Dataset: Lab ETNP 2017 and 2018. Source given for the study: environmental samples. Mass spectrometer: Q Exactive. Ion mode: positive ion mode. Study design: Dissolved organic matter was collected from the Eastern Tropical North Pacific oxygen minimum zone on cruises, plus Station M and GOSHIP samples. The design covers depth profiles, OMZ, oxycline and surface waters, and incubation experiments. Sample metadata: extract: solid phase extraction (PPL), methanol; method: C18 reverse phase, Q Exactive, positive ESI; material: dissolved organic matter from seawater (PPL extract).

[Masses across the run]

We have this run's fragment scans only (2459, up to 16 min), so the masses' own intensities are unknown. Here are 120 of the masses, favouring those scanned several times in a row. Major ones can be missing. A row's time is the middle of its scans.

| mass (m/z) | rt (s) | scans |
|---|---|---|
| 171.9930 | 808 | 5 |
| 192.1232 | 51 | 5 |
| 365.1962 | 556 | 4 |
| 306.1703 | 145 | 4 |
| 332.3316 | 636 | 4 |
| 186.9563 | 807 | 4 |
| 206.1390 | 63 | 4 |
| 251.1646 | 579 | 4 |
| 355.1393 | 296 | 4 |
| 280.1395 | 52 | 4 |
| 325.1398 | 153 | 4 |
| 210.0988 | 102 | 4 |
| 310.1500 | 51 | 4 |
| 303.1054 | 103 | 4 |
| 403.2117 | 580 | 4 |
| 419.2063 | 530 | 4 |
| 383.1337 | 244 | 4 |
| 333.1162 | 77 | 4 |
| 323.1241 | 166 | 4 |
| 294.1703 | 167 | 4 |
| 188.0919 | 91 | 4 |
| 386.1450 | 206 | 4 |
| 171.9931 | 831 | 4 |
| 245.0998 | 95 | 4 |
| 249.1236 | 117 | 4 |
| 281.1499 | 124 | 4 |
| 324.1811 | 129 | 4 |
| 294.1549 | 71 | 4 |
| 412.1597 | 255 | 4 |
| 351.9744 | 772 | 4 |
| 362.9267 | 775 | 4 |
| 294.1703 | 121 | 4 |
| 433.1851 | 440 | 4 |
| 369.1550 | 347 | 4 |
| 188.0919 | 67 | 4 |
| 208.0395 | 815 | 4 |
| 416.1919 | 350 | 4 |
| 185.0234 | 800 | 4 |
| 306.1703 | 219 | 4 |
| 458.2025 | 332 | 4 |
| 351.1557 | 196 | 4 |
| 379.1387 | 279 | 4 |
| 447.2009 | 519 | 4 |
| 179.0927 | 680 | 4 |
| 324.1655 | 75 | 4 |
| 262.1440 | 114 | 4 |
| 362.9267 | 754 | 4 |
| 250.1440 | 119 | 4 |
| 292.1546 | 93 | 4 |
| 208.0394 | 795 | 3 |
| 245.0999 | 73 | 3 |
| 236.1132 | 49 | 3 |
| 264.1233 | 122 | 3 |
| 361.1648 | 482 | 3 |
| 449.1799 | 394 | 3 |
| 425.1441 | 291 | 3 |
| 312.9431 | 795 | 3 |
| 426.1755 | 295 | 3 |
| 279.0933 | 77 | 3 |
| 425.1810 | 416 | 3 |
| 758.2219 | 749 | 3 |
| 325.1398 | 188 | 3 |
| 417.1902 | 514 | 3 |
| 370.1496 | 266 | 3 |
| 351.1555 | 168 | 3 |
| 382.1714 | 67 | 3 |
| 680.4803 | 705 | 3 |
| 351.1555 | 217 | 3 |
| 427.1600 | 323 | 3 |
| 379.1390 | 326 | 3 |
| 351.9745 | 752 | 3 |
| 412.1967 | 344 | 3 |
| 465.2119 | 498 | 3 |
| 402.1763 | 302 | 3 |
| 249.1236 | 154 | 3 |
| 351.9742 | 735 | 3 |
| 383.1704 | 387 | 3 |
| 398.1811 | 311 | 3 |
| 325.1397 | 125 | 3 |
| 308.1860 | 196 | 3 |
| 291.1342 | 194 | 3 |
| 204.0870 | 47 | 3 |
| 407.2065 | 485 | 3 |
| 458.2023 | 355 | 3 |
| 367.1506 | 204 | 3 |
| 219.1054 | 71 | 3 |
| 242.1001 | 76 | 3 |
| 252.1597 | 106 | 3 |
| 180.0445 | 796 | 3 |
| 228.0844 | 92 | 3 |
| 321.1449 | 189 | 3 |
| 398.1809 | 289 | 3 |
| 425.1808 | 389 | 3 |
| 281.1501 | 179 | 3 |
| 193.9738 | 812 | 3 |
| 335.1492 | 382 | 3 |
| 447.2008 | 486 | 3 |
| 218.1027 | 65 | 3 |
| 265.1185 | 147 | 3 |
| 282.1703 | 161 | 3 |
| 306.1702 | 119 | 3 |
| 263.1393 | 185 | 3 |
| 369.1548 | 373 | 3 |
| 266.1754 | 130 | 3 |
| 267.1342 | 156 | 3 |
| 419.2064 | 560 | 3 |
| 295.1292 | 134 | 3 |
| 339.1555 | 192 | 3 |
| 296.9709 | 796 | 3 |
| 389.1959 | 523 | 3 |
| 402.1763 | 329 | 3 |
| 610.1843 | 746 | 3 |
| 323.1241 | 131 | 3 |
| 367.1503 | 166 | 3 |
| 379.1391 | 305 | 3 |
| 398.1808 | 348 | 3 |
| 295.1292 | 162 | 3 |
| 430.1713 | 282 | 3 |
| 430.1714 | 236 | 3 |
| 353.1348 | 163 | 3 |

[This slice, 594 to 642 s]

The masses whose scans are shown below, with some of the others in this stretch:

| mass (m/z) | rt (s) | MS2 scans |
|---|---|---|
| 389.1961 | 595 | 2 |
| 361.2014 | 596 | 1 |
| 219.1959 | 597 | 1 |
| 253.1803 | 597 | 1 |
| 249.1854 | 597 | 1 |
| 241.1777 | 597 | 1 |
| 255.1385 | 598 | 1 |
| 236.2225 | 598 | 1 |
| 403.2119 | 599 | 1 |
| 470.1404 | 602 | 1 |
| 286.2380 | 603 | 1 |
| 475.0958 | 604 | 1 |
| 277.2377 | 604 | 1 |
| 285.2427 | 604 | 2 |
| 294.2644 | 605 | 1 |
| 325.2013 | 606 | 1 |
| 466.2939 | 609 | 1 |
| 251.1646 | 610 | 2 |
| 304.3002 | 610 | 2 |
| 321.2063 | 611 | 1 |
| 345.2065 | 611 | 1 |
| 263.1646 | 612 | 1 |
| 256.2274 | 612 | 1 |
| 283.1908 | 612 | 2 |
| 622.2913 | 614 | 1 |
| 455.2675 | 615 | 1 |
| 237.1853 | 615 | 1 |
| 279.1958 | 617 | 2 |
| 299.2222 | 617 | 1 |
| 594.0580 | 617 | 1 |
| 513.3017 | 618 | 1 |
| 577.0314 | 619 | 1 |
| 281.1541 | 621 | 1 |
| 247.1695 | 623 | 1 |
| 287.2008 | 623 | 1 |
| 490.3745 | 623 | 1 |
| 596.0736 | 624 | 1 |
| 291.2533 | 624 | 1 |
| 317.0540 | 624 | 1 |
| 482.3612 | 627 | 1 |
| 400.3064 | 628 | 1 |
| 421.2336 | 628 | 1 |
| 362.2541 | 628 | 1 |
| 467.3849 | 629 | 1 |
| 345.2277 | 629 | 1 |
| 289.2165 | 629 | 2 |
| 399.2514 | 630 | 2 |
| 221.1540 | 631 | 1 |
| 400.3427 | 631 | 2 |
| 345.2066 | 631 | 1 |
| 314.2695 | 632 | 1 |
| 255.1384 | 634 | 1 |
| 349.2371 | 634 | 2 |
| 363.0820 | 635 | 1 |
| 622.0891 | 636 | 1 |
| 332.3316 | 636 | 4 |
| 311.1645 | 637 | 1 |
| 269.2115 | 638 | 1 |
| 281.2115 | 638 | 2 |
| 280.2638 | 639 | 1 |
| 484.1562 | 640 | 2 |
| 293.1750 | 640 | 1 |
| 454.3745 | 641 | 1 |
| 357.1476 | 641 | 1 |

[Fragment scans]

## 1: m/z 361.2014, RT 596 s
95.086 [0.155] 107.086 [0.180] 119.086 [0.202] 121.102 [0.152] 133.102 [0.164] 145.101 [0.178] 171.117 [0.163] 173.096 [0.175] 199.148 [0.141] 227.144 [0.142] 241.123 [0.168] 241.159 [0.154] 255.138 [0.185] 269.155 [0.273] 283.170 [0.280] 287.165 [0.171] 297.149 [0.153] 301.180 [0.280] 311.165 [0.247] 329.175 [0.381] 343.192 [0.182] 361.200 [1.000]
The ion is C21H29O5+.
Peaks:
  361.200 = precursor
  343.192 = C21H27O4+ (H2O lost)
  329.175 = C20H25O4+ (CH4O lost)
  311.165 = C20H23O3+
  301.180 = C19H25O3+ (C2H4O2 lost)
  297.149 = C19H21O3+
  287.165 = C18H23O3+ (C3H6O2 lost)
  283.170 = C19H23O2+ (C2H6O3 lost)
  269.155 = C18H21O2+ (C3H8O3 lost)
  255.138 = C17H19O2+
  241.159 = C17H21O+
  241.123 = C16H17O2+
  227.144 = C16H19O+
  199.148 = C15H19+
  171.117 = C13H15+
  145.101 = C11H13+
  133.102 = C10H13+
  121.102 = C9H13+
  119.086 = C9H11+
  107.086 = C8H11+
  95.086 = C7H11+

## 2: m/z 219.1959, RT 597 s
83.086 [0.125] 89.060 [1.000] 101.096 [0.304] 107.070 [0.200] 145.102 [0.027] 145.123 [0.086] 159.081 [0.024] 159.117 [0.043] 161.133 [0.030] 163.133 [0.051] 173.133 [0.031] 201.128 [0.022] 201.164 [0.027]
[M+H]+ of C12H26O3; a weak lead is 1-[2-(2-butoxyethoxy)ethoxy]butane, CCCCOCCOCCOCCCC or something close to it.
Peaks:
  163.133 = C8H19O3+ (C4H8 lost)
  145.123 = C8H17O2+ (C4H10O lost)
  107.070 = C4H11O3+
  101.096 = C6H13O+
  83.086 = C6H11+

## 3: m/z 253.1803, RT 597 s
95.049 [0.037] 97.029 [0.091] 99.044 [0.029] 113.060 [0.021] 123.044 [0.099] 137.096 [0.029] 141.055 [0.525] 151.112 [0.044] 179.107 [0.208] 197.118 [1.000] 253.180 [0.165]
Likely formula C15H24O3 ([M+H]+, ion C15H25O3+).
Peaks:
  253.180 = precursor
  197.118 = C11H17O3+ (C4H8 lost)
  179.107 = C11H15O2+ (C4H10O lost)
  151.112 = C10H15O+
  141.055 = C7H9O3+
  123.044 = C7H7O2+
  97.029 = C5H5O2+
Chance of each structure for C15H24O3 [M+H]+:
  5,7-ditert-butyl-8-oxabicyclo[3.2.1]octane-3,6-dione, CC(C)(C)C1C(=O)C2(C(C)(C)C)CC(=O)CC1O2: 9%
  CC(C)(C)CC(=O)C=CC=CC(=O)OC(C)(C)C (in silico): 4%
  other: 87%

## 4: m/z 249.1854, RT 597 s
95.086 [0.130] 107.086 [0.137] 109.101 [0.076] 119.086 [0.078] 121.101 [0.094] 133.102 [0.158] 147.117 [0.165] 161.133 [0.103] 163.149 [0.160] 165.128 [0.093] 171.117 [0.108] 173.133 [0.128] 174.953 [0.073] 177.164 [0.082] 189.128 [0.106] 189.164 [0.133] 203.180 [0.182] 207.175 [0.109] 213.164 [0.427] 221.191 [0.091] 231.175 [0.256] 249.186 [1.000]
The ion is C16H25O2+.
Peaks:
  249.186 = precursor
  231.175 = C16H23O+ (H2O lost)
  221.191 = C15H25O+ (CO lost)
  213.164 = C16H21+ (2 H2O lost)
  207.175 = C14H23O+ (C2H2O lost)
  203.180 = C15H23+ (CH2O2 lost)
  189.164 = C14H21+ (C2H4O2 lost)
  189.128 = C13H17O+ (C3H8O lost)
  177.164 = C13H21+ (C3H4O2 lost)
  173.133 = C13H17+ (C3H8O2 lost)
  171.117 = C13H15+
  165.128 = C11H17O+ (C5H8O lost)
  163.149 = C12H19+ (C4H6O2 lost)
  161.133 = C12H17+ (C4H8O2 lost)
  147.117 = C11H15+
  133.102 = C10H13+
  121.101 = C9H13+
  119.086 = C9H11+
  109.101 = C8H13+
  107.086 = C8H11+
  95.086 = C7H11+

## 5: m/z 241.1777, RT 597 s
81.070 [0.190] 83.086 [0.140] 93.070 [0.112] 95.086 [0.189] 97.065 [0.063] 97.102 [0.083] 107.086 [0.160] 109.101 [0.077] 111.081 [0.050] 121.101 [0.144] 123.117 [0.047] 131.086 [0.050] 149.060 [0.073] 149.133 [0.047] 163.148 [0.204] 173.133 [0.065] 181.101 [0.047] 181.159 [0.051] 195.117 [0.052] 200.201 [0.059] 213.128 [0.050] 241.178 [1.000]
Comes out with scan 2, and the two masses fit one molecule, C12H26O3, as [M+H]+ there and [M+Na]+ here. That would make the ion C12H26NaO3+.
Peaks:
  241.178 = precursor
  181.159 = C12H21O+
  163.148 = C12H19+
  149.133 = C11H17+
  123.117 = C9H15+
  121.101 = C9H13+
  111.081 = C7H11O+
  109.101 = C8H13+
  107.086 = C8H11+
  97.102 = C7H13+
  97.065 = C6H9O+
  95.086 = C7H11+
  93.070 = C7H9+
  83.086 = C6H11+
  81.070 = C6H9+

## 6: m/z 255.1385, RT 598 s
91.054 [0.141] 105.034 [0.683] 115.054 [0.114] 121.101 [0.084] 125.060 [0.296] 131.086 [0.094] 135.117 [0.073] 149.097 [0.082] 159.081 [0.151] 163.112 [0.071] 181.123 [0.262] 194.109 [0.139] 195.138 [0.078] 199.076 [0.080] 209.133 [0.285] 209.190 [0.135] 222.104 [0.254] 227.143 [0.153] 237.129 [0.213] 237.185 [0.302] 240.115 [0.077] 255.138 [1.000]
The ion is C17H19O2+.
Peaks:
  255.138 = precursor
  240.115 = C16H16O2+•
  237.129 = C17H17O+ (H2O lost)
  227.143 = C16H19O+ (CO lost)
  222.104 = C16H14O+•
  209.133 = C16H17+ (CH2O2 lost)
  199.076 = C13H11O2+ (C4H8 lost)
  194.109 = C15H14+•
  163.112 = C11H15O+ (C6H4O lost)
  159.081 = C11H11O+ (C6H8O lost)
  149.097 = C10H13O+
  135.117 = C10H15+
  131.086 = C10H11+
  125.060 = C7H9O2+
  121.101 = C9H13+
  115.054 = C9H7+
  105.034 = C7H5O+
  91.054 = C7H7+

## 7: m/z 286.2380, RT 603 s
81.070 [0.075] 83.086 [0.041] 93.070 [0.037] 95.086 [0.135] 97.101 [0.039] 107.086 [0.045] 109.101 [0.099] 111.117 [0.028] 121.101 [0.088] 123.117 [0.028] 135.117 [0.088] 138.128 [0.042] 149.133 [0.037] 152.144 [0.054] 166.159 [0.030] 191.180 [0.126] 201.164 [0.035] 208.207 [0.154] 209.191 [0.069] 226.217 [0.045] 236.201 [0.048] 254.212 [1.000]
Likely formula C16H31NO3 ([M+H]+, ion C16H32NO3+).
Peaks:
  254.212 = C15H28NO2+ (CH4O lost)
  236.201 = C15H26NO+
  226.217 = C14H28NO+ (C2H4O2 lost)
  209.191 = C14H25O+ (C2H7NO2 lost)
  208.207 = C14H26N+ (C2H6O3 lost)
  191.180 = C14H23+
  152.144 = C10H18N+
  138.128 = C9H16N+
  135.117 = C10H15+
  121.101 = C9H13+
  109.101 = C8H13+
  107.086 = C8H11+
  95.086 = C7H11+
  83.086 = C6H11+
  81.070 = C6H9+

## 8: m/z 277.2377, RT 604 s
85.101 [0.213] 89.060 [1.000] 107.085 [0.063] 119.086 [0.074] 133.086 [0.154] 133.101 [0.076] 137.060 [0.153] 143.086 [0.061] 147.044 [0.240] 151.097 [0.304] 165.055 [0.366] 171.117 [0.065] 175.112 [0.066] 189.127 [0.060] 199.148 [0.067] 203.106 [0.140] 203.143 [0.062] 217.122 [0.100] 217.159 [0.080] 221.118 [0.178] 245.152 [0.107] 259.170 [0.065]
[M+H]+ of C15H32O4; best candidate, uncertain: 2-[2-(2-nonoxyethoxy)ethoxy]ethanol, CCCCCCCCCOCCOCCOCCO.
Peaks:
  151.097 = C6H15O4+
  133.101 = C10H13+
  119.086 = C9H11+
  107.085 = C8H11+
  85.101 = C6H13+
Chance of each structure for C15H32O4 [M+H]+:
  2-[2-(2-nonoxyethoxy)ethoxy]ethanol, CCCCCCCCCOCCOCCOCCO: 57%
  other: 43%

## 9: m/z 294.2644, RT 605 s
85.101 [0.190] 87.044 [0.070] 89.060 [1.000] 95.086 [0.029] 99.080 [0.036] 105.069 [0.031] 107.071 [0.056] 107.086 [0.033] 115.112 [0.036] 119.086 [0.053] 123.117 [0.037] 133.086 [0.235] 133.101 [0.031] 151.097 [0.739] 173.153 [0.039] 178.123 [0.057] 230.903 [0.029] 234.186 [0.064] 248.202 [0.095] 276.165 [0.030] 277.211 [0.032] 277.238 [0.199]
Elutes with scan 8, and together they fit one molecule, C15H32O4, as [M+H]+ there and [M+NH4]+ here. So this ion is probably C15H36NO4+.
Peaks:
  277.238 = C15H33O4+ (NH3 lost)
  151.097 = C6H15O4+
  119.086 = C9H11+
  107.071 = C4H11O3+
  87.044 = C4H7O2+
  85.101 = C6H13+
Chance of each structure for C15H32O4 [M+NH4]+:
  2-[2-(2-nonoxyethoxy)ethoxy]ethanol, CCCCCCCCCOCCOCCOCCO: 45%
  2-[2-[2-(7-methyloctoxy)ethoxy]ethoxy]ethanol, CC(C)CCCCCCOCCOCCOCCO: 4%
  other: 51%

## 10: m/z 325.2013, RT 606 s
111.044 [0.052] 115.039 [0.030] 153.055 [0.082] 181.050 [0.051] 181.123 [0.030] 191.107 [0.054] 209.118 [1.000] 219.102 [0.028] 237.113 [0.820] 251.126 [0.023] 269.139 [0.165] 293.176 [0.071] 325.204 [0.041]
Best ion formula, uncertain: C18H29O5+.
Peaks:
  325.204 = precursor
  293.176 = C17H25O4+ (CH4O lost)
  269.139 = C14H21O5+ (C4H8 lost)
  237.113 = C13H17O4+ (C5H12O lost)
  209.118 = C12H17O3+
  191.107 = C12H15O2+
  181.050 = C9H9O4+
  153.055 = C8H9O3+
  111.044 = C6H7O2+

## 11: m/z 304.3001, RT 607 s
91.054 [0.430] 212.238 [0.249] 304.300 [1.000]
The ion is C21H38N+.
Peaks:
  304.300 = precursor
  212.238 = C14H30N+ (C7H8 lost)
  91.054 = C7H7+

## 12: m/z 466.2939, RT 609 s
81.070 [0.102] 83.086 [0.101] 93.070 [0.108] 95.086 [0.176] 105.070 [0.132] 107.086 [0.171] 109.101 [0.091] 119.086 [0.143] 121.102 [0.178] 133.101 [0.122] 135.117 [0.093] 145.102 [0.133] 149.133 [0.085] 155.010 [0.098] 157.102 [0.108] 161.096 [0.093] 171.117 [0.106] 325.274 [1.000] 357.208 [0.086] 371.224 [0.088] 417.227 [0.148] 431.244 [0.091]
LPE 17:1, C22H44NO7P, [M+H]+; lysophosphatidylethanolamine by its class-specific fragments.
Peaks:
  325.274 = C20H37O3+
  171.117 = C13H15+
  161.096 = C11H13O+
  157.102 = C12H13+
  155.010 = C3H8O5P+
  149.133 = C11H17+
  145.102 = C11H13+
  135.117 = C10H15+
  133.101 = C10H13+
  121.102 = C9H13+
  119.086 = C9H11+
  109.101 = C8H13+
  107.086 = C8H11+
  105.070 = C8H9+
  95.086 = C7H11+
  93.070 = C7H9+
  83.086 = C6H11+
  81.070 = C6H9+

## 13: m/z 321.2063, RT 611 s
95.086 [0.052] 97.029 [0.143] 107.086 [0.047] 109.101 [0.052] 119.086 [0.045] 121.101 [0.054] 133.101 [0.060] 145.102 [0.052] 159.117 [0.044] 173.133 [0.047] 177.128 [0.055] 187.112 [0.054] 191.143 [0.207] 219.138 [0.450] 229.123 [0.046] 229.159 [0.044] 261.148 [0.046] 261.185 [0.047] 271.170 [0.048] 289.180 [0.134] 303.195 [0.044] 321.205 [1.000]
The ion is C19H29O4+.
Peaks:
  321.205 = precursor
  303.195 = C19H27O3+ (H2O lost)
  289.180 = C18H25O3+ (CH4O lost)
  271.170 = C18H23O2+
  261.185 = C17H25O2+ (C2H4O2 lost)
  261.148 = C16H21O3+ (C3H8O lost)
  229.159 = C16H21O+ (C3H8O3 lost)
  219.138 = C14H19O2+
  191.143 = C13H19O+
  187.112 = C13H15O+
  177.128 = C12H17O+
  173.133 = C13H17+
  159.117 = C12H15+
  145.102 = C11H13+
  133.101 = C10H13+
  121.101 = C9H13+
  119.086 = C9H11+
  109.101 = C8H13+
  107.086 = C8H11+
  97.029 = C5H5O2+
  95.086 = C7H11+

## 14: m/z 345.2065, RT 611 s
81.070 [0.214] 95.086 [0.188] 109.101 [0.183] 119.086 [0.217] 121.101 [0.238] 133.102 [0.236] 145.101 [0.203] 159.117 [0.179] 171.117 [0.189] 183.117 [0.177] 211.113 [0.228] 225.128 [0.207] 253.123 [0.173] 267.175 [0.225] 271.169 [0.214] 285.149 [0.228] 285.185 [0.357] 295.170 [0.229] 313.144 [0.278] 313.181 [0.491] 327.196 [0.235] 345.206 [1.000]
The ion is C21H29O4+.
Peaks:
  345.206 = precursor
  327.196 = C21H27O3+ (H2O lost)
  313.181 = C20H25O3+ (CH4O lost)
  295.170 = C20H23O2+
  285.185 = C19H25O2+ (C2H4O2 lost)
  285.149 = C18H21O3+ (C3H8O lost)
  267.175 = C19H23O+ (C2H6O3 lost)
  225.128 = C16H17O+
  211.113 = C15H15O+
  183.117 = C14H15+
  171.117 = C13H15+
  159.117 = C12H15+
  145.101 = C11H13+
  133.102 = C10H13+
  121.101 = C9H13+
  119.086 = C9H11+
  109.101 = C8H13+
  95.086 = C7H11+
  81.070 = C6H9+

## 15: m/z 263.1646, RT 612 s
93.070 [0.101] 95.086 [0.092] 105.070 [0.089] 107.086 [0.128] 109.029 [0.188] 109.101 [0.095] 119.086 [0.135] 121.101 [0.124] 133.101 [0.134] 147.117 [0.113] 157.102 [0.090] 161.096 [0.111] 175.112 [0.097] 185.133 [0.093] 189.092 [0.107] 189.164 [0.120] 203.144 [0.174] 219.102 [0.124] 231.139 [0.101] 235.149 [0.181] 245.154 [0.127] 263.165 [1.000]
The ion is C16H23O3+.
Peaks:
  263.165 = precursor
  245.154 = C16H21O2+ (H2O lost)
  231.139 = C15H19O2+ (CH4O lost)
  219.102 = C13H15O3+ (C3H8 lost)
  203.144 = C14H19O+ (C2H4O2 lost)
  189.164 = C14H21+ (C2H2O3 lost)
  189.092 = C12H13O2+ (C4H10O lost)
  185.133 = C14H17+ (C2H6O3 lost)
  175.112 = C12H15O+ (C4H8O2 lost)
  161.096 = C11H13O+
  157.102 = C12H13+
  147.117 = C11H15+
  133.101 = C10H13+
  121.101 = C9H13+
  119.086 = C9H11+
  109.101 = C8H13+
  109.029 = C6H5O2+
  107.086 = C8H11+
  105.070 = C8H9+
  95.086 = C7H11+
  93.070 = C7H9+
Chance of each structure:
  CC1CCCC=CC2CC(O)CC2C(O)C=CC(=O)O1 as [M+H-H2O]+: 13%
  CCC(C)=CCC1=C(C)C(=O)C(OC)=C(CC)C1=O as [M+H]+: 4%
  other: 83%

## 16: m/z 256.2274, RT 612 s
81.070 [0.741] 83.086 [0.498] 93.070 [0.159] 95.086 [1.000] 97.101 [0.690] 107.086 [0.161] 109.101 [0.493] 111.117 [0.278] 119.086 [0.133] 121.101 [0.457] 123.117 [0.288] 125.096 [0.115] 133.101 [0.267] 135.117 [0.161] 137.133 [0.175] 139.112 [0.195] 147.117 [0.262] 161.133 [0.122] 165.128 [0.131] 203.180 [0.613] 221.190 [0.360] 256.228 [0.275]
The ion is C15H30NO2+.
Peaks:
  256.228 = precursor
  221.190 = C15H25O+ (H2O + NH3 lost)
  203.180 = C15H23+ (2 H2O + NH3 lost)
  161.133 = C12H17+
  139.112 = C9H15O+
  137.133 = C10H17+
  135.117 = C10H15+
  133.101 = C10H13+
  125.096 = C8H13O+
  123.117 = C9H15+
  121.101 = C9H13+
  119.086 = C9H11+
  111.117 = C8H15+
  109.101 = C8H13+
  107.086 = C8H11+
  97.101 = C7H13+
  95.086 = C7H11+
  93.070 = C7H9+
  83.086 = C6H11+
  81.070 = C6H9+

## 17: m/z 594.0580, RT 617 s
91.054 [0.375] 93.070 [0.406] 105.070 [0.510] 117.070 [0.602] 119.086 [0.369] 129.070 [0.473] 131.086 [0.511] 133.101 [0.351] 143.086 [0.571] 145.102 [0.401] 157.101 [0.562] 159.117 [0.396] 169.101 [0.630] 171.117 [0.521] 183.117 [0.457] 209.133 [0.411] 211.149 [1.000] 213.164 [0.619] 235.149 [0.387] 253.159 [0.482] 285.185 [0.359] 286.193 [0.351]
Fragments with one fitting formula: 171.117 C13H15+, 169.101 C13H13+, 159.117 C12H15+, 157.101 C12H13+, 145.102 C11H13+, 143.086 C11H11+, 133.101 C10H13+, 131.086 C10H11+, 129.070 C10H9+, 119.086 C9H11+, 117.070 C9H9+, 105.070 C8H9+, 93.070 C7H9+, 91.054 C7H7+.

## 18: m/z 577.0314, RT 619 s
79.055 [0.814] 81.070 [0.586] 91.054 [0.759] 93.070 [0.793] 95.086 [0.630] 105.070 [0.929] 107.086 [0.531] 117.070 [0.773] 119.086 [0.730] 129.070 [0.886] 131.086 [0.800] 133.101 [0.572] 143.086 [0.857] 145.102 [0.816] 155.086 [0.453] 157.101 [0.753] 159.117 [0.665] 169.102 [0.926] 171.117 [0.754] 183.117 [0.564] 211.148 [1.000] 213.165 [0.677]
Fragments with one fitting formula: 171.117 C13H15+, 169.102 C13H13+, 159.117 C12H15+, 157.101 C12H13+, 155.086 C12H11+, 145.102 C11H13+, 143.086 C11H11+, 133.101 C10H13+, 131.086 C10H11+, 129.070 C10H9+, 119.086 C9H11+, 117.070 C9H9+, 107.086 C8H11+, 105.070 C8H9+, 95.086 C7H11+, 93.070 C7H9+, 91.054 C7H7+, 81.070 C6H9+, 79.055 C6H7+.

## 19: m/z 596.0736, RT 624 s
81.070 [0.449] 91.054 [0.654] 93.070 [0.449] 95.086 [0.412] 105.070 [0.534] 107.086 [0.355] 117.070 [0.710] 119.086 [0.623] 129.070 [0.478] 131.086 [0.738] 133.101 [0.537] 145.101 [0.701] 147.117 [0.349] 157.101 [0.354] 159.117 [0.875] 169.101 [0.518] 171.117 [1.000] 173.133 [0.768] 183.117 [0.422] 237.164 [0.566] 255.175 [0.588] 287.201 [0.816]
Fragments with one fitting formula: 173.133 C13H17+, 171.117 C13H15+, 169.101 C13H13+, 159.117 C12H15+, 157.101 C12H13+, 147.117 C11H15+, 145.101 C11H13+, 133.101 C10H13+, 131.086 C10H11+, 129.070 C10H9+, 119.086 C9H11+, 117.070 C9H9+, 107.086 C8H11+, 105.070 C8H9+, 95.086 C7H11+, 93.070 C7H9+, 91.054 C7H7+, 81.070 C6H9+.

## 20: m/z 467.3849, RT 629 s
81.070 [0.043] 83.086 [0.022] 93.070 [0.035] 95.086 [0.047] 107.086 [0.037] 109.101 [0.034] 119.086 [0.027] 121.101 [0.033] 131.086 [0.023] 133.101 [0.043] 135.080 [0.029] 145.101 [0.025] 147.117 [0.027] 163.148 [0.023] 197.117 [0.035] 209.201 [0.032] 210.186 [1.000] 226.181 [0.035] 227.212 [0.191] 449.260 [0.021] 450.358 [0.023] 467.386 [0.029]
The ion is C27H51N2O4+.
Peaks:
  467.386 = precursor
  227.212 = C13H27N2O+
  210.186 = C13H24NO+
  133.101 = C10H13+
  95.086 = C7H11+
  81.070 = C6H9+

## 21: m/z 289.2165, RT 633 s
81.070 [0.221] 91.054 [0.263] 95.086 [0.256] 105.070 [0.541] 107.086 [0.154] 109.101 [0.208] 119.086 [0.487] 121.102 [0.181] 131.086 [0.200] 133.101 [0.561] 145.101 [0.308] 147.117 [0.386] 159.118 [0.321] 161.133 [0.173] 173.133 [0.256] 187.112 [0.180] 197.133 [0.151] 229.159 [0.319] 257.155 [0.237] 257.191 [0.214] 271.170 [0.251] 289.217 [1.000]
The ion is C19H29O2+.
Peaks:
  289.217 = precursor
  257.191 = C18H25O+ (CH4O lost)
  229.159 = C16H21O+ (C3H8O lost)
  187.112 = C13H15O+
  173.133 = C13H17+
  161.133 = C12H17+
  159.118 = C12H15+
  147.117 = C11H15+
  145.101 = C11H13+
  133.101 = C10H13+
  131.086 = C10H11+
  121.102 = C9H13+
  119.086 = C9H11+
  109.101 = C8H13+
  107.086 = C8H11+
  105.070 = C8H9+
  95.086 = C7H11+
  91.054 = C7H7+
  81.070 = C6H9+

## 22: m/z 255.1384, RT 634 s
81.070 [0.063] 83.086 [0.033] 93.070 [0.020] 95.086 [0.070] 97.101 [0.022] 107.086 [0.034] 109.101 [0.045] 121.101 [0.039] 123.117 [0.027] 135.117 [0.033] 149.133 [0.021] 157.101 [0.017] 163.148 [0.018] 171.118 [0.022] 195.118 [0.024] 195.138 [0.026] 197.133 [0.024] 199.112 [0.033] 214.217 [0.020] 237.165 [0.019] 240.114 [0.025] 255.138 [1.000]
The ion is C17H19O2+.
Peaks:
  255.138 = precursor
  240.114 = C16H16O2+•
  199.112 = C14H15O+ (C3H4O lost)
  197.133 = C15H17+ (C2H2O2 lost)
  195.118 = C15H15+ (C2H4O2 lost)
  171.118 = C13H15+ (C4H4O2 lost)
  157.101 = C12H13+ (C5H6O2 lost)
  135.117 = C10H15+
  123.117 = C9H15+
  121.101 = C9H13+
  109.101 = C8H13+
  107.086 = C8H11+
  97.101 = C7H13+
  95.086 = C7H11+
  93.070 = C7H9+
  83.086 = C6H11+
  81.070 = C6H9+

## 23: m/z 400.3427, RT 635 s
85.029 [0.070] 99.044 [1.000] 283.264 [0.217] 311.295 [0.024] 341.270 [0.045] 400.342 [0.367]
The ion is C23H46NO4+.
Peaks:
  400.342 = precursor
  341.270 = C20H37O4+ (C3H9N lost)
  283.264 = C18H35O2+
  99.044 = C5H7O2+
  85.029 = C4H5O2+

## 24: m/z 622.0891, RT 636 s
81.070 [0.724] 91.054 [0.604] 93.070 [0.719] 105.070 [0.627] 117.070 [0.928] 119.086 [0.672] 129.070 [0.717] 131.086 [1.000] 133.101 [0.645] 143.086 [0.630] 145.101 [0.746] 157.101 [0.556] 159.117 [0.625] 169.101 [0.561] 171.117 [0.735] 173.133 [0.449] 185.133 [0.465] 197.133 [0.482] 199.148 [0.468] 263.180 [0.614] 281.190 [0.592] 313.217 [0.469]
Tentative formulas, best first: C22H24NO20+, score 0.78. If C22H24NO20+: assigned product ions: 199.148 C15H19+, 197.133 C15H17+, 185.133 C14H17+, 173.133 C13H17+, 171.117 C13H15+, 169.101 C13H13+, 159.117 C12H15+, 157.101 C12H13+, 145.101 C11H13+, 143.086 C11H11+, 133.101 C10H13+, 131.086 C10H11+, 129.070 C10H9+, 119.086 C9H11+, 117.070 C9H9+, 105.070 C8H9+, 93.070 C7H9+, 91.054 C7H7+, 81.070 C6H9+.

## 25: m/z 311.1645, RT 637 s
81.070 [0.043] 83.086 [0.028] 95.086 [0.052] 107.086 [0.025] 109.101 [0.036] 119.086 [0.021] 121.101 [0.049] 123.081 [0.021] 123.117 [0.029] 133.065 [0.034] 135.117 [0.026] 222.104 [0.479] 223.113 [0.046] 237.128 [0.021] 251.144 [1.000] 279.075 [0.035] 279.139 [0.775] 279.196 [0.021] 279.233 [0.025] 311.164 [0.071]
The ion is C20H23O3+.
Peaks:
  311.164 = precursor
  279.139 = C19H19O2+ (CH4O lost)
  251.144 = C18H19O+ (C2H4O2 lost)
  223.113 = C16H15O+ (C4H8O2 lost)
  222.104 = C16H14O+•
  121.101 = C9H13+
  95.086 = C7H11+
  81.070 = C6H9+

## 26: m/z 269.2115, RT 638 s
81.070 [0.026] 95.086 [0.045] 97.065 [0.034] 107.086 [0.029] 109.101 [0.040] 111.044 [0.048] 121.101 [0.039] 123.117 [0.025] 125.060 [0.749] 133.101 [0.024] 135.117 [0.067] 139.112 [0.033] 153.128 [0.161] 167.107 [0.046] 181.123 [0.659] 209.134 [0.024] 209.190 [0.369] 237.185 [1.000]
The ion is C16H29O3+.
Peaks:
  237.185 = C15H25O2+ (CH4O lost)
  209.190 = C14H25O+ (C2H4O2 lost)
  181.123 = C11H17O2+ (C5H12O lost)
  167.107 = C10H15O2+
  153.128 = C10H17O+
  135.117 = C10H15+
  125.060 = C7H9O2+
  111.044 = C6H7O2+
  95.086 = C7H11+

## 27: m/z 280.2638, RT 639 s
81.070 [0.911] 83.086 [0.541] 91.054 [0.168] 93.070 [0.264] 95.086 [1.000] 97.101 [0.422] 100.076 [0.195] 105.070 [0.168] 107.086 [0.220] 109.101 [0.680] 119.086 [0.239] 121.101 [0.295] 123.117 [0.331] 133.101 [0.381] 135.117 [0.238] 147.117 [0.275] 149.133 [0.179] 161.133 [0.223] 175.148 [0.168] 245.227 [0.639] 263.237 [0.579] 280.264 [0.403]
The ion is C18H34NO+. Likely class: Fatty Acyls.
Peaks:
  280.264 = precursor
  263.237 = C18H31O+ (NH3 lost)
  245.227 = C18H29+ (H2O + NH3 lost)
  149.133 = C11H17+
  147.117 = C11H15+
  135.117 = C10H15+
  133.101 = C10H13+
  123.117 = C9H15+
  121.101 = C9H13+
  119.086 = C9H11+
  109.101 = C8H13+
  107.086 = C8H11+
  105.070 = C8H9+
  100.076 = C5H10NO+
  97.101 = C7H13+
  95.086 = C7H11+
  93.070 = C7H9+
  91.054 = C7H7+
  83.086 = C6H11+
  81.070 = C6H9+

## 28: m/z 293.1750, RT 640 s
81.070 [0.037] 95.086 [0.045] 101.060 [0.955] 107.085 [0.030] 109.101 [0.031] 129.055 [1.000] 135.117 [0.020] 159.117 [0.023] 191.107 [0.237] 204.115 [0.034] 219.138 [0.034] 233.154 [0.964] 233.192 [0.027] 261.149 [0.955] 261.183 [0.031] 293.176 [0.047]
Likely formula C17H24O4 ([M+H]+, ion C17H25O4+).
Peaks:
  293.176 = precursor
  261.149 = C16H21O3+ (CH4O lost)
  233.154 = C15H21O2+ (C2H4O2 lost)
  191.107 = C12H15O2+
  129.055 = C6H9O3+
  101.060 = C5H9O2+
  95.086 = C7H11+
Chance of each structure for C17H24O4 [M+H]+:
  COC(=O)CCCC(=O)c1cc(C(C)C)c(OC)cc1C: 11%
  methyl 5-(4-ethoxy-2,3,6-trimethylphenyl)-5-oxopentanoate, CCOc1cc(C)c(C(=O)CCCC(=O)OC)c(C)c1C: 6%
  other: 83%

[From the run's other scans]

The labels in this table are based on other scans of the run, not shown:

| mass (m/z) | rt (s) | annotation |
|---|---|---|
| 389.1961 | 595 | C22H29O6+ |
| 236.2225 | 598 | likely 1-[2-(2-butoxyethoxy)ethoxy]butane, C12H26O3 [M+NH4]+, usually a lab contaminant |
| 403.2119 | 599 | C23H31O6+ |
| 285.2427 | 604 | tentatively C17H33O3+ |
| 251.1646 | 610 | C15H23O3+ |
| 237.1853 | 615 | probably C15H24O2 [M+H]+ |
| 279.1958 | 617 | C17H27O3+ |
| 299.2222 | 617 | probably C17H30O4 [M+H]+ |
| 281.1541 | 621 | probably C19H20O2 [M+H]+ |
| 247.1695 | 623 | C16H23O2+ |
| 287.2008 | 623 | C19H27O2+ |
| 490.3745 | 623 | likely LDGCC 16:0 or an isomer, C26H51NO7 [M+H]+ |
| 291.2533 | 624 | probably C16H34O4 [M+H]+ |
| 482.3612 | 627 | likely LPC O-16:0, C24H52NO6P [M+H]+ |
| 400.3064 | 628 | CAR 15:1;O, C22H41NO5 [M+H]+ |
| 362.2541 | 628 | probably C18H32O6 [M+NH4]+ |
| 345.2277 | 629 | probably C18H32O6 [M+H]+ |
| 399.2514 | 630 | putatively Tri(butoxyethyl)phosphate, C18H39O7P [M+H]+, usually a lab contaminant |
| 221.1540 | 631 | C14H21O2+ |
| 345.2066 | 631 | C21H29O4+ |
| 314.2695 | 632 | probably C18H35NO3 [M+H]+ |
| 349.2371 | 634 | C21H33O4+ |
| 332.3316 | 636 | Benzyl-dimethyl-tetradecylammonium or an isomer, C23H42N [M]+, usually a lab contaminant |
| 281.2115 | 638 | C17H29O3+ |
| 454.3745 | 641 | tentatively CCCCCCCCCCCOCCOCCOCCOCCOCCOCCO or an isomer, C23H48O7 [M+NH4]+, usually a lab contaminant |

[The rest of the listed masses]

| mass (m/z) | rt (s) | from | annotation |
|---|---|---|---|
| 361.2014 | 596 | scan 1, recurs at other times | C21H29O5+ (perhaps background, or a peak's tail) |
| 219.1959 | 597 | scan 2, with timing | probably [M+H]+ of the molecule that gives 236.2225 (likely 1-[2-(2-butoxyethoxy)ethoxy]butane), usually a lab contaminant |
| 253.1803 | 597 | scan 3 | probably C15H24O3 [M+H]+ |
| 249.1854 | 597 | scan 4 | C16H25O2+ |
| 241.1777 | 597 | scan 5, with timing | probably [M+Na]+ of the molecule that gives 236.2225 (likely 1-[2-(2-butoxyethoxy)ethoxy]butane), usually a lab contaminant |
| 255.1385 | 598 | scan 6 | C17H19O2+ |
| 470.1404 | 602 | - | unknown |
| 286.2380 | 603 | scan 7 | probably C16H31NO3 [M+H]+, in a PEG-type series, so probably a contaminant |
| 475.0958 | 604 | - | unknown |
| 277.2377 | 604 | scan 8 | tentatively 2-[2-(2-nonoxyethoxy)ethoxy]ethanol, C15H32O4 [M+H]+, usually a lab contaminant |
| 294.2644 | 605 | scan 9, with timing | probably [M+NH4]+ of the molecule that gives 277.2377 (tentatively 2-[2-(2-nonoxyethoxy)ethoxy]ethanol), usually a lab contaminant |
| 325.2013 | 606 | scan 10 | tentatively C18H29O5+ |
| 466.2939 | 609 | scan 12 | LPE 17:1, C22H44NO7P [M+H]+ |
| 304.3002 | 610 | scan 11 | C21H38N+ |
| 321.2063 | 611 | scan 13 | C19H29O4+ |
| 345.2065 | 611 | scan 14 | C21H29O4+ |
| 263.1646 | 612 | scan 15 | C16H23O3+ |
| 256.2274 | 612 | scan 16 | C15H30NO2+ |
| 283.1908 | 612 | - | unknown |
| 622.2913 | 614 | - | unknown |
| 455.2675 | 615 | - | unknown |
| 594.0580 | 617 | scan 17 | unknown |
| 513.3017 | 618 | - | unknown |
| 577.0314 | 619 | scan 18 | unknown |
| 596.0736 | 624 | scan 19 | unknown |
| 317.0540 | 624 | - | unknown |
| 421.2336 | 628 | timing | probably [M+Na]+ of the molecule that gives 399.2514 (putatively Tri(butoxyethyl)phosphate), usually a lab contaminant |
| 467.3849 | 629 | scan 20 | C27H51N2O4+ |
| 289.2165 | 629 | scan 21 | C19H29O2+ |
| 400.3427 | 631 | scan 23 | C23H46NO4+ |
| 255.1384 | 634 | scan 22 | C17H19O2+ |
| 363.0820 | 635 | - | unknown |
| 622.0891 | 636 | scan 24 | unknown |
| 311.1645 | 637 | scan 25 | C20H23O3+ |
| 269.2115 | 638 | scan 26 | C16H29O3+ |
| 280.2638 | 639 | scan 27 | C18H34NO+ |
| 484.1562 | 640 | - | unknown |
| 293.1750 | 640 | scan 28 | probably C17H24O4 [M+H]+ |
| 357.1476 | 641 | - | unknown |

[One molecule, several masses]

- At 598 s, 3 masses probably come from one molecule, likely 1-[2-(2-butoxyethoxy)ethoxy]butane (C12H26O3), usually a lab contaminant: 236.2225 [M+NH4]+, 219.1959 [M+H]+ and 241.1777 [M+Na]+.
- At 604 s, 2 masses probably come from one molecule, tentatively 2-[2-(2-nonoxyethoxy)ethoxy]ethanol (C15H32O4), usually a lab contaminant: 277.2377 [M+H]+ and 294.2644 [M+NH4]+.
- At 630 s, 2 masses probably come from one molecule, putatively Tri(butoxyethyl)phosphate (C18H39O7P), usually a lab contaminant: 399.2514 [M+H]+ and 421.2336 [M+Na]+.